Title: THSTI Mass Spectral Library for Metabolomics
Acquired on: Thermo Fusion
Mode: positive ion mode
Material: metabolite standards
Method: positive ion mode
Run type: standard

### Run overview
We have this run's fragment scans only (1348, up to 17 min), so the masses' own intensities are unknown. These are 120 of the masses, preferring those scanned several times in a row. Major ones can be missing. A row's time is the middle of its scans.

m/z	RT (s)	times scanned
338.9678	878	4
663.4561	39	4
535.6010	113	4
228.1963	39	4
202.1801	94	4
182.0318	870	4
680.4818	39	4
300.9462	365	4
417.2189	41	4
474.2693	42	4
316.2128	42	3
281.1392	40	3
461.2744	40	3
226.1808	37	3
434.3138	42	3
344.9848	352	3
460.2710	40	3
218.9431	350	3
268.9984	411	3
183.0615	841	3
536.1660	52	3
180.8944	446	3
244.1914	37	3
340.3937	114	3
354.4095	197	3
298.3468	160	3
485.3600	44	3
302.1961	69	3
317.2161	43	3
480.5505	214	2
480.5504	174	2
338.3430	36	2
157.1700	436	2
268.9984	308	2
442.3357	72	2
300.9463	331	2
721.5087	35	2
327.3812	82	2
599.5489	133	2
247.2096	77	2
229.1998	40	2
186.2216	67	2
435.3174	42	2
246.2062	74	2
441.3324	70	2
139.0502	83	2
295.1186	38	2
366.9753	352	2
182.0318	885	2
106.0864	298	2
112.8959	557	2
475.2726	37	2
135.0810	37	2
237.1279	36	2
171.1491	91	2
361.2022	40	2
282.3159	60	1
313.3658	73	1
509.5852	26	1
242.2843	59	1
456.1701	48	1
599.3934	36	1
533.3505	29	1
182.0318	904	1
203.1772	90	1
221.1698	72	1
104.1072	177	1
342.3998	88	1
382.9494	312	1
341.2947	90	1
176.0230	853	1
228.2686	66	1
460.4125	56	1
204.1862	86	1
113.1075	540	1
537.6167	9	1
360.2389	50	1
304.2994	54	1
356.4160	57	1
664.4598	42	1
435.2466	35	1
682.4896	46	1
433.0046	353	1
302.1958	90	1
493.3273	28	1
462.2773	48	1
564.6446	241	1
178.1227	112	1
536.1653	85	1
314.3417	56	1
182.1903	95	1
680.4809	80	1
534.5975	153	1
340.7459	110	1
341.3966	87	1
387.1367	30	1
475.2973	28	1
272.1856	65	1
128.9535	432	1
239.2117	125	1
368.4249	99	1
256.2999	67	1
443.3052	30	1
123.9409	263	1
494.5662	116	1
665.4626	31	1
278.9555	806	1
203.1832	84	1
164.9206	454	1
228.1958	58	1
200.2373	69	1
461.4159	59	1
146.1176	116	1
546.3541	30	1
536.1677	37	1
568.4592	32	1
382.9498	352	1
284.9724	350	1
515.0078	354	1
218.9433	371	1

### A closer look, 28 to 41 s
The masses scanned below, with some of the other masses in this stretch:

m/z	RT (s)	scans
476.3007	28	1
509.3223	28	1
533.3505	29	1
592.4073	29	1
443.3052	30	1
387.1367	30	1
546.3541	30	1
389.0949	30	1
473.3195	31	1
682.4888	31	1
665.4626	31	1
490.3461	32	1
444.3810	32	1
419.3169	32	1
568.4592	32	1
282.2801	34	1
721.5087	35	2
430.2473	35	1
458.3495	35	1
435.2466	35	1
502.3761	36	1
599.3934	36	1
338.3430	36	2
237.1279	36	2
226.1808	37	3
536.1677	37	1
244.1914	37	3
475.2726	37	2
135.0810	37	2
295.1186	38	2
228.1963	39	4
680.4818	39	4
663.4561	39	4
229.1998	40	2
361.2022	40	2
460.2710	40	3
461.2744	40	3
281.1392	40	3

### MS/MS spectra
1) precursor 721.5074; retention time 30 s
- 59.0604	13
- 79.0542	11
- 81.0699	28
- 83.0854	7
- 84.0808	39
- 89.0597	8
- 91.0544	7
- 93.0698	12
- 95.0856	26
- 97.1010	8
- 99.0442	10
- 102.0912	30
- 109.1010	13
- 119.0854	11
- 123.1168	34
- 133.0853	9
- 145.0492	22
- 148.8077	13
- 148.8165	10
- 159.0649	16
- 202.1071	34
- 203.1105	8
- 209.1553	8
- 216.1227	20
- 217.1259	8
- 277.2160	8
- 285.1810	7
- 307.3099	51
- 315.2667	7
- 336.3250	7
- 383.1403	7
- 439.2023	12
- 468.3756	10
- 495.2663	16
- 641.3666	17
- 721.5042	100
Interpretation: Best ion formula, uncertain: C44H70N2O4P+. Another ion of the same compound would help confirm this.
Assigned peaks: 721.5042: C44H70N2O4P+ precursor; 495.2663: C30H40O4P+; 439.2023: C26H32O4P+; 336.3250: C22H42NO+; 315.2667: C22H35O+; 307.3099: C20H39N2+; 123.1168: C9H15+; 119.0854: C9H11+; 109.1010: C8H13+; 102.0912: C5H12NO+; 97.1010: C7H13+; 95.0856: C7H11+; 93.0698: C7H9+; 91.0544: C7H7+; 84.0808: C5H10N+; 83.0854: C6H11+; 81.0699: C6H9+; 79.0542: C6H7+; 59.0604: C2H7N2+

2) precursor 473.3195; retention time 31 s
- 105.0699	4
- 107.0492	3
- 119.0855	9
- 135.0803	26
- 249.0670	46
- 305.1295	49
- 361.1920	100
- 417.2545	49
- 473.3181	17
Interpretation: Ion C29H46O3P+, likely [M+H]+ of C29H45O3P; structure open. Class: Benzene and substituted derivatives.
Assigned peaks: 473.3181: C29H46O3P+ precursor; 417.2545: C25H38O3P+ (loss of C4H8); 361.1920: C21H30O3P+; 305.1295: C17H22O3P+; 249.0670: C13H14O3P+; 119.0855: C9H11+; 105.0699: C8H9+
Structure candidates for C29H45O3P [M+H]+, most likely first: CC(C)(C)c1ccc(OP(C)(=O)Oc2ccc(C(C)(C)C)cc2C(C)(C)C)c(C(C)(C)C)c1: 0.25; bis(2,4-ditert-butylphenyl) methyl phosphite, COP(Oc1ccc(C(C)(C)C)cc1C(C)(C)C)Oc1ccc(C(C)(C)C)cc1C(C)(C)C: 0.14; Cc1cc(C(C)(C)C)c(OP(O)Oc2ccc(C(C)(C)C)cc2C(C)(C)C)c(C(C)(C)C)c1: 0.11; not listed: 0.50

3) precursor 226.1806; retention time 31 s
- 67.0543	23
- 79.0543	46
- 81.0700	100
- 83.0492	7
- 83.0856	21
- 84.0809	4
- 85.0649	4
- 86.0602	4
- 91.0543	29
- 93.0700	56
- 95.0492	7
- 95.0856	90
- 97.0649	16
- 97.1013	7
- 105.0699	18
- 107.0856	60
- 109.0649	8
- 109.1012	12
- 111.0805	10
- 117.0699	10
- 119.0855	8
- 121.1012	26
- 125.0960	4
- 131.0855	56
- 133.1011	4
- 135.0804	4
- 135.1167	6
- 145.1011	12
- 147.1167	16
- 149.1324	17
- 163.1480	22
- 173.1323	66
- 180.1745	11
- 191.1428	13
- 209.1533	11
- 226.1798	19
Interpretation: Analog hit: Brassylic acid | O=C(O)CCCCCCCCCCCC(=O)O | [M+H-H2O]+ | delta -0.9840 | +HN -O. Ion formula C13H24NO2+. Suggests O replaced by NH (such as acid to amide). The scaffold is a hypothesis.
Assigned peaks: 226.1798: C13H24NO2+ precursor; 209.1533: C13H21O2+ (loss of NH3); 191.1428: C13H19O+ (loss of H2O + NH3); 180.1745: C12H22N+ (loss of CH2O2); 173.1323: C13H17+ (loss of 2 H2O + NH3); 163.1480: C12H19+ (loss of CH5NO2); 149.1324: C11H17+ (loss of C2H7NO2); 147.1167: C11H15+; 145.1011: C11H13+; 135.1167: C10H15+ (loss of C3H9NO2); 131.0855: C10H11+; 125.0960: C8H13O+; 121.1012: C9H13+; 119.0855: C9H11+; 117.0699: C9H9+; 111.0805: C7H11O+; 109.1012: C8H13+; 107.0856: C8H11+; 105.0699: C8H9+; 97.1013: C7H13+; 97.0649: C6H9O+; 95.0856: C7H11+; 93.0700: C7H9+; 91.0543: C7H7+; 85.0649: C5H9O+; 84.0809: C5H10N+; 83.0856: C6H11+; 83.0492: C5H7O+; 81.0700: C6H9+; 79.0543: C6H7+

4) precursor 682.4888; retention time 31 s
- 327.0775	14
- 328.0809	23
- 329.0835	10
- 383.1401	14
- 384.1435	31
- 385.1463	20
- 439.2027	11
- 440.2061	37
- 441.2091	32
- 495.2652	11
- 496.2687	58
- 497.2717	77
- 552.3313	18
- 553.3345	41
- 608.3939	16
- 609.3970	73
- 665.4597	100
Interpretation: Best ion formula, uncertain: C42H67NO4P+. What was isolated is the M+2 isotope of that ion.

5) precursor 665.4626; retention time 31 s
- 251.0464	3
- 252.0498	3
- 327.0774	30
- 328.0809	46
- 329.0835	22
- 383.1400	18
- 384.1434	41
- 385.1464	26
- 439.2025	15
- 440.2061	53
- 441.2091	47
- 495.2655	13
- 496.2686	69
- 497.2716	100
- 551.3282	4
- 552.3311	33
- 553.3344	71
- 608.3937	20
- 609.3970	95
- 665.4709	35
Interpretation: Ion formula C42H64O4P+; adduct and structure open. What was isolated is the M+2 isotope of that ion.

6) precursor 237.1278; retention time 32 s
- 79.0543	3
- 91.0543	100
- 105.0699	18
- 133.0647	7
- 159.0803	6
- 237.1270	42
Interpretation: Ion formula C17H17O+; adduct and structure open.
Assigned peaks: 237.1270: C17H17O+ precursor; 159.0803: C11H11O+ (loss of C6H6); 133.0647: C9H9O+; 105.0699: C8H9+; 91.0543: C7H7+

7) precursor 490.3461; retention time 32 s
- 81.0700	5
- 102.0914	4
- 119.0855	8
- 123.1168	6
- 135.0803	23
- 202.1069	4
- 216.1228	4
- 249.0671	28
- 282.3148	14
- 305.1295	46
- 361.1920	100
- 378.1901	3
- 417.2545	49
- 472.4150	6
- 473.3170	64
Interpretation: Elutes with scan 2, and together they fit one molecule, C29H45O3P, as [M+H]+ there and [M+NH4]+ here. So this ion is probably C29H49NO3P+.
Assigned peaks: 473.3170: C29H46O3P+ (loss of NH3); 417.2545: C25H38O3P+ (loss of C4H11N); 361.1920: C21H30O3P+; 305.1295: C17H22O3P+; 282.3148: C19H40N+; 249.0671: C13H14O3P+; 123.1168: C9H15+; 119.0855: C9H11+; 81.0700: C6H9+

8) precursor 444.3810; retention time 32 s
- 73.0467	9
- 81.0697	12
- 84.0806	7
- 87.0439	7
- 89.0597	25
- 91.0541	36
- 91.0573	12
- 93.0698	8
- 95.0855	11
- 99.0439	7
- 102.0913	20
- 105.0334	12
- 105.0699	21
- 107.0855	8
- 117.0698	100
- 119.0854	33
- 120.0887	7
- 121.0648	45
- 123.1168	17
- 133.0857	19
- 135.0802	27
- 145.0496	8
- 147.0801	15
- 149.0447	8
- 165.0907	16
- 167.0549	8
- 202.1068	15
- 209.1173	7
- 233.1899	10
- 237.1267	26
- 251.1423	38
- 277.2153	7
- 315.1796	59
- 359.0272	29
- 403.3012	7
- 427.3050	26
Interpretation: Low-mass fragments fit 145.0496 C6H9O4+, 135.0802 C9H11O+, 133.0857 C6H13O3+, 123.1168 C9H15+, 121.0648 C8H9O+, 119.0854 C9H11+, 117.0698 C9H9+, 107.0855 C8H11+, 105.0699 C8H9+, 102.0913 C5H12NO+, 99.0439 C5H7O2+, 95.0855 C7H11+, 93.0698 C7H9+, 91.0541 C7H7+, 89.0597 C4H9O2+, 87.0439 C4H7O2+, 84.0806 C5H10N+, 81.0697 C6H9+. Often a marker: 133.0857 (polyethylene glycol unit), 91.0541 (benzyl or tropylium), 89.0597 (polyethylene glycol unit); isomers are possible. Formula: undetermined. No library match.

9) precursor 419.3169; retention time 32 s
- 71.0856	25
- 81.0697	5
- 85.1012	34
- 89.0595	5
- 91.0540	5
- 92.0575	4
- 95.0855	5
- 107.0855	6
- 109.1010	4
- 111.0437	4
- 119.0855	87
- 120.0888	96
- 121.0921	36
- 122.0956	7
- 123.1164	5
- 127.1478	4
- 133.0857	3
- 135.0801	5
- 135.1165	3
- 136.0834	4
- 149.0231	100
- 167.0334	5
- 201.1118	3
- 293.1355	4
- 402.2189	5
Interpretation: Best ion formula, uncertain: C26H43O4+. Class: Benzene and substituted derivatives.
Assigned peaks: 167.0334: C8H7O4+; 149.0231: C8H5O3+; 135.0801: C9H11O+; 127.1478: C9H19+; 123.1164: C9H15+; 119.0855: C9H11+; 107.0855: C8H11+; 95.0855: C7H11+; 91.0540: C7H7+; 85.1012: C6H13+; 81.0697: C6H9+; 71.0856: C5H11+

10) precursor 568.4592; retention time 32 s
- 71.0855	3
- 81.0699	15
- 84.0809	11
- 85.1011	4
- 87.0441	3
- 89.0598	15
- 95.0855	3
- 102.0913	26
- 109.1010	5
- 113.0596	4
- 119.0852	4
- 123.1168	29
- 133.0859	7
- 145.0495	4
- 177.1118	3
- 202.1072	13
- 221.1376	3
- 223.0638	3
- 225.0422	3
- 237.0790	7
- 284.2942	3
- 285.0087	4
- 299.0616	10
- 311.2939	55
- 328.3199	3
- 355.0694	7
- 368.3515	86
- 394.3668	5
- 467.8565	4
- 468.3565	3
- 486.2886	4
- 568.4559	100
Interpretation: Ion C33H62NO6+, likely [M+H]+ of C33H61NO6; structure open. Class: Fatty Acyls.
Assigned peaks: 568.4559: C33H62NO6+ precursor; 394.3668: C25H48NO2+; 368.3515: C23H46NO2+; 311.2939: C20H39O2+; 202.1072: C9H16NO4+; 145.0495: C6H9O4+; 123.1168: C9H15+; 119.0852: C9H11+; 113.0596: C6H9O2+; 109.1010: C8H13+; 102.0913: C5H12NO+; 85.1011: C6H13+; 84.0809: C5H10N+; 81.0699: C6H9+
Structure candidates for C33H61NO6 [M+H]+, most likely first: CCCCCCCCCCCCCCCCCC(=O)OCCN1C(C)(C)CC(OC(=O)CCC(=O)O)CC1(C)C (in silico): 0.22; not listed: 0.78

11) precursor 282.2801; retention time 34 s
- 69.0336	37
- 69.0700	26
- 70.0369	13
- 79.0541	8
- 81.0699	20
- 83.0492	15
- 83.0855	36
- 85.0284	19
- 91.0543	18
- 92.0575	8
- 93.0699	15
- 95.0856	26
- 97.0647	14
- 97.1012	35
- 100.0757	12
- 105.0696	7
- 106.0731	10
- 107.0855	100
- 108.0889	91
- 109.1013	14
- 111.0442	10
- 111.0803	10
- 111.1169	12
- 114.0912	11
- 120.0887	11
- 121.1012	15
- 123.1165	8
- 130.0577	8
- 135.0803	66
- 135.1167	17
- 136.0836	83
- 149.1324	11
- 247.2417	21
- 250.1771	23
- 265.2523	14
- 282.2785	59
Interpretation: Ion formula C18H36NO+; adduct and structure open. May be an in-source fragment.
Assigned peaks: 282.2785: C18H36NO+ precursor; 265.2523: C18H33O+ (loss of NH3); 247.2417: C18H31+ (loss of H2O + NH3); 149.1324: C11H17+; 135.1167: C10H15+; 123.1165: C9H15+; 121.1012: C9H13+; 114.0912: C6H12NO+; 111.1169: C8H15+; 111.0803: C7H11O+; 109.1013: C8H13+; 107.0855: C8H11+; 105.0696: C8H9+; 100.0757: C5H10NO+; 97.1012: C7H13+; 97.0647: C6H9O+; 95.0856: C7H11+; 93.0699: C7H9+; 91.0543: C7H7+; 83.0855: C6H11+; 83.0492: C5H7O+; 81.0699: C6H9+; 79.0541: C6H7+; 69.0700: C5H9+; 69.0336: C4H5O+

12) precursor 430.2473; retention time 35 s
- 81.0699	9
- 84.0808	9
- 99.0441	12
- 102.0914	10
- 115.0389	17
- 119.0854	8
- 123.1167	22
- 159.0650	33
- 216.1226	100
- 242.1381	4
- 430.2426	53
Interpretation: [M+H]+ of C21H35NO8, probably COC(=O)CCC(=O)OCCN1C(C)(C)CC(OC(=O)CCC(=O)OC)CC1(C)C. Class: Carboxylic acids and derivatives.
Assigned peaks: 430.2426: C21H36NO8+ precursor; 216.1226: C10H18NO4+; 159.0650: C7H11O4+; 123.1167: C9H15+; 119.0854: C9H11+; 115.0389: C5H7O3+; 102.0914: C5H12NO+; 99.0441: C5H7O2+; 84.0808: C5H10N+ tetrahydropyridinium (piperidine type); 81.0699: C6H9+
Structure candidates for C21H35NO8 [M+H]+, most likely first: COC(=O)CCC(=O)OCCN1C(C)(C)CC(OC(=O)CCC(=O)OC)CC1(C)C: 0.77; not listed: 0.23

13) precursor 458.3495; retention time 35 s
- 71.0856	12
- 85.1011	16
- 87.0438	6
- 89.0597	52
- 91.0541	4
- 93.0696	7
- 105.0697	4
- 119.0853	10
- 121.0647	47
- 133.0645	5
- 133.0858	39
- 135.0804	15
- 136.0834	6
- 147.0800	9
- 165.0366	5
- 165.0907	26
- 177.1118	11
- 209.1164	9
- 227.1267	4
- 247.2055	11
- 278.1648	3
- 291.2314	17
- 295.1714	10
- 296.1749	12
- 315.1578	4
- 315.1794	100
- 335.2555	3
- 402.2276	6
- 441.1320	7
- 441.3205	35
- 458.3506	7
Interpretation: Ion C25H48NO6+, likely [M+NH4]+ of C25H44O6; structure open. Class: Benzene and substituted derivatives.
Assigned peaks: 458.3506: C25H48NO6+ precursor; 441.3205: C25H45O6+ (loss of NH3); 315.1794: C16H27O6+; 247.2055: C17H27O+; 209.1164: C12H17O3+; 165.0907: C10H13O2+; 147.0800: C10H11O+; 135.0804: C9H11O+; 133.0645: C9H9O+; 121.0647: C8H9O+; 119.0853: C9H11+; 105.0697: C8H9+; 93.0696: C7H9+; 91.0541: C7H7+; 87.0438: C4H7O2+; 85.1011: C6H13+; 71.0856: C5H11+
Structure candidates for C25H44O6 [M+NH4]+, most likely first: CCCCCCC(C)(C)c1ccc(OCCOCCOCCOCCOCCO)cc1: 0.28; CCCCCCCCCc1ccc(OCCOCCOCCOCCOCCO)cc1: 0.14; not listed: 0.58

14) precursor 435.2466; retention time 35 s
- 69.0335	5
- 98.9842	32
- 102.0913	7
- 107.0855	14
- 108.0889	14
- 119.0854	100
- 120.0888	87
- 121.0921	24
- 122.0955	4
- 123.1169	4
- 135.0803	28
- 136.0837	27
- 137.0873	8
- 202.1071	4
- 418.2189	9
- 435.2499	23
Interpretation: Low-mass fragments fit 135.0803 C9H11O+, 119.0854 C9H11+, 107.0855 C8H11+, 102.0913 C5H12NO+, 69.0335 C4H5O+. Formula: undetermined. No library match.

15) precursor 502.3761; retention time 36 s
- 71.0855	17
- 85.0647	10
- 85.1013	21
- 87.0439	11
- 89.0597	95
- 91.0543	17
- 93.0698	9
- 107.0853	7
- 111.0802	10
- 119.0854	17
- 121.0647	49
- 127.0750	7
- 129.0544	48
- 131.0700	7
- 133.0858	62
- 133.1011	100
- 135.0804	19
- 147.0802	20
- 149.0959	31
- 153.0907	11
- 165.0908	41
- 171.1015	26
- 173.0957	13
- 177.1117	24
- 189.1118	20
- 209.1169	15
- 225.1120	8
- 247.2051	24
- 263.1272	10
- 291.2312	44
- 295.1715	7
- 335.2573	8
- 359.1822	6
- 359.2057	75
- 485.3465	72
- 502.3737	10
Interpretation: Tentatively CCCCCCCCCc1ccc(OCCOCCOCCOCCOCCOCCO)cc1 or a related isomer (C27H48O7, [M+NH4]+).
Assigned peaks: 502.3737: C27H52NO7+ precursor; 485.3465: C27H49O7+ (loss of NH3); 359.2057: C18H31O7+; 263.1272: C15H19O4+; 247.2051: C17H27O+; 225.1120: C12H17O4+; 209.1169: C12H17O3+; 189.1118: C9H17O4+; 173.0957: C12H13O+; 171.1015: C9H15O3+; 165.0908: C10H13O2+; 153.0907: C9H13O2+; 149.0959: C10H13O+; 147.0802: C10H11O+; 135.0804: C9H11O+; 133.1011: C10H13+; 131.0700: C6H11O3+; 129.0544: C6H9O3+; 127.0750: C7H11O2+; 121.0647: C8H9O+; 119.0854: C9H11+; 111.0802: C7H11O+; 107.0853: C8H11+; 93.0698: C7H9+; 91.0543: C7H7+; 87.0439: C4H7O2+; 85.1013: C6H13+; 85.0647: C5H9O+; 71.0855: C5H11+
Structure candidates for C27H48O7 [M+NH4]+, most likely first: CCCCCCCCCc1ccc(OCCOCCOCCOCCOCCOCCO)cc1: 0.32; CCCCCCC(C)(C)c1ccc(OCCOCCOCCOCCOCCOCCO)cc1: 0.08; CCCCCCCCCc1ccccc1OCCOCCOCCOCCOCCOCCO: 0.06; CCC(C)(C)CC(C)(C)c1ccc(OCCOCCOCCOCCOCCOCCO)cc1 (in silico): 0.03; not listed: 0.51

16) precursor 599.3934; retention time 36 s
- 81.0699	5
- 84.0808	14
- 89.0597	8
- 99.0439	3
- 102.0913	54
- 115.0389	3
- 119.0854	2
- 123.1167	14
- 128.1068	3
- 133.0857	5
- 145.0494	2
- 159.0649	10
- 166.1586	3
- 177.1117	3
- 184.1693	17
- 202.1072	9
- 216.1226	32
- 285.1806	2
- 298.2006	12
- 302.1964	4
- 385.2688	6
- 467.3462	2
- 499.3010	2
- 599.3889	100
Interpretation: Low-mass fragments fit 133.0857 C6H13O3+, 128.1068 C7H14NO+, 123.1167 C9H15+, 115.0389 C5H7O3+, 102.0913 C5H12NO+, 89.0597 C4H9O2+, 84.0808 C5H10N+, 81.0699 C6H9+. Often a marker: 84.0808 (lysine or pipecolate immonium); isomers are possible. Formula candidates: C31H55N2O9+, score 0.14. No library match.

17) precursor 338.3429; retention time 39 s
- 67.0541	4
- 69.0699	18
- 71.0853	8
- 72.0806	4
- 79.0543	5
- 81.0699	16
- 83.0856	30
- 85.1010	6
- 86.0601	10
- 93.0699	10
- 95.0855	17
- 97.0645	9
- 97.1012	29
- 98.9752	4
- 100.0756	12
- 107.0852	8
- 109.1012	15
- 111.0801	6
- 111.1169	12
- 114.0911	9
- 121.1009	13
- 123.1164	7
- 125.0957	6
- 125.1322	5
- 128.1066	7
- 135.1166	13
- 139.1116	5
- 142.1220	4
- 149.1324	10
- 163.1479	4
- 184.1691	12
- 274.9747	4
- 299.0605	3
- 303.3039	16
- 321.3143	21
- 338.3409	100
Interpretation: Ion C22H44NO+, likely [M+H]+ of C22H43NO; structure open. Class: Fatty Acyls.
Assigned peaks: 338.3409: C22H44NO+ precursor; 321.3143: C22H41O+ (loss of NH3); 303.3039: C22H39+ (loss of H2O + NH3); 184.1691: C11H22NO+; 163.1479: C12H19+; 149.1324: C11H17+; 142.1220: C8H16NO+; 139.1116: C9H15O+; 135.1166: C10H15+; 128.1066: C7H14NO+; 125.1322: C9H17+; 125.0957: C8H13O+; 123.1164: C9H15+; 121.1009: C9H13+; 114.0911: C6H12NO+; 111.1169: C8H15+; 111.0801: C7H11O+; 109.1012: C8H13+; 107.0852: C8H11+; 100.0756: C5H10NO+; 97.1012: C7H13+; 97.0645: C6H9O+; 95.0855: C7H11+; 93.0699: C7H9+; 86.0601: C4H8NO+; 85.1010: C6H13+; 83.0856: C6H11+; 81.0699: C6H9+; 79.0543: C6H7+; 72.0806: C4H10N+; 71.0853: C5H11+; 69.0699: C5H9+; 67.0541: C5H7+

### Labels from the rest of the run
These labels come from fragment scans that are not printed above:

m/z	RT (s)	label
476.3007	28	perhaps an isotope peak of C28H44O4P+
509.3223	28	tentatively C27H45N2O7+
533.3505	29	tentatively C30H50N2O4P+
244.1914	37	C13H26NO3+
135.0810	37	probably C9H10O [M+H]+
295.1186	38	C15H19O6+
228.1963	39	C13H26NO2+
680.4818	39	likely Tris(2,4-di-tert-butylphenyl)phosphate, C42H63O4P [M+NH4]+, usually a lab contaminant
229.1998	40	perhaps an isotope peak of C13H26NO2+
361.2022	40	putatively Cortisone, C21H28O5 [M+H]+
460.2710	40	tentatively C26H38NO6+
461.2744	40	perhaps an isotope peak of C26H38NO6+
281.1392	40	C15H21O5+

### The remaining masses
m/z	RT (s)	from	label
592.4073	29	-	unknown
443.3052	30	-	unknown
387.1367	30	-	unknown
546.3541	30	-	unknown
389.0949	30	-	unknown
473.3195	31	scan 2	probably C29H45O3P [M+H]+
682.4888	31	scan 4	perhaps an isotope peak of C42H67NO4P+
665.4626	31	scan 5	perhaps an isotope peak of C42H64O4P+
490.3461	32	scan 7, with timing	probably [M+NH4]+ of the molecule that gives 473.3195 (C29H45O3P)
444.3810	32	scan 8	unknown
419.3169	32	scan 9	tentatively C26H43O4+
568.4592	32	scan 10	probably C33H61NO6 [M+H]+
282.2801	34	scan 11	C18H36NO+
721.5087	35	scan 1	tentatively C44H70N2O4P+
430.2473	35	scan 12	likely COC(=O)CCC(=O)OCCN1C(C)(C)CC(OC(=O)CCC(=O)OC)CC1(C)C, C21H35NO8 [M+H]+, usually a lab contaminant
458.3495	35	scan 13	probably C25H44O6 [M+NH4]+
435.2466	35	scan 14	unknown
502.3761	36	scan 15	tentatively CCCCCCCCCc1ccc(OCCOCCOCCOCCOCCOCCO)cc1 or an isomer, C27H48O7 [M+NH4]+, usually a lab contaminant
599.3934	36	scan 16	unknown
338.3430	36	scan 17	probably C22H43NO [M+H]+
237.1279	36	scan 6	C17H17O+
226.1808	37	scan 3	C13H24NO2+
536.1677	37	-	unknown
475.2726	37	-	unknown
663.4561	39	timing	probably [M+H]+ of the molecule that gives 680.4818 (likely Tris(2,4-di-tert-butylphenyl)phosphate), usually a lab contaminant

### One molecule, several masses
- At 31 s, 2 masses probably come from one molecule, C29H45O3P: 473.3195 [M+H]+ and 490.3461 [M+NH4]+.
- At 39 s, 2 masses probably come from one molecule, likely Tris(2,4-di-tert-butylphenyl)phosphate (C42H63O4P), usually a lab contaminant: 680.4818 [M+NH4]+ and 663.4561 [M+H]+.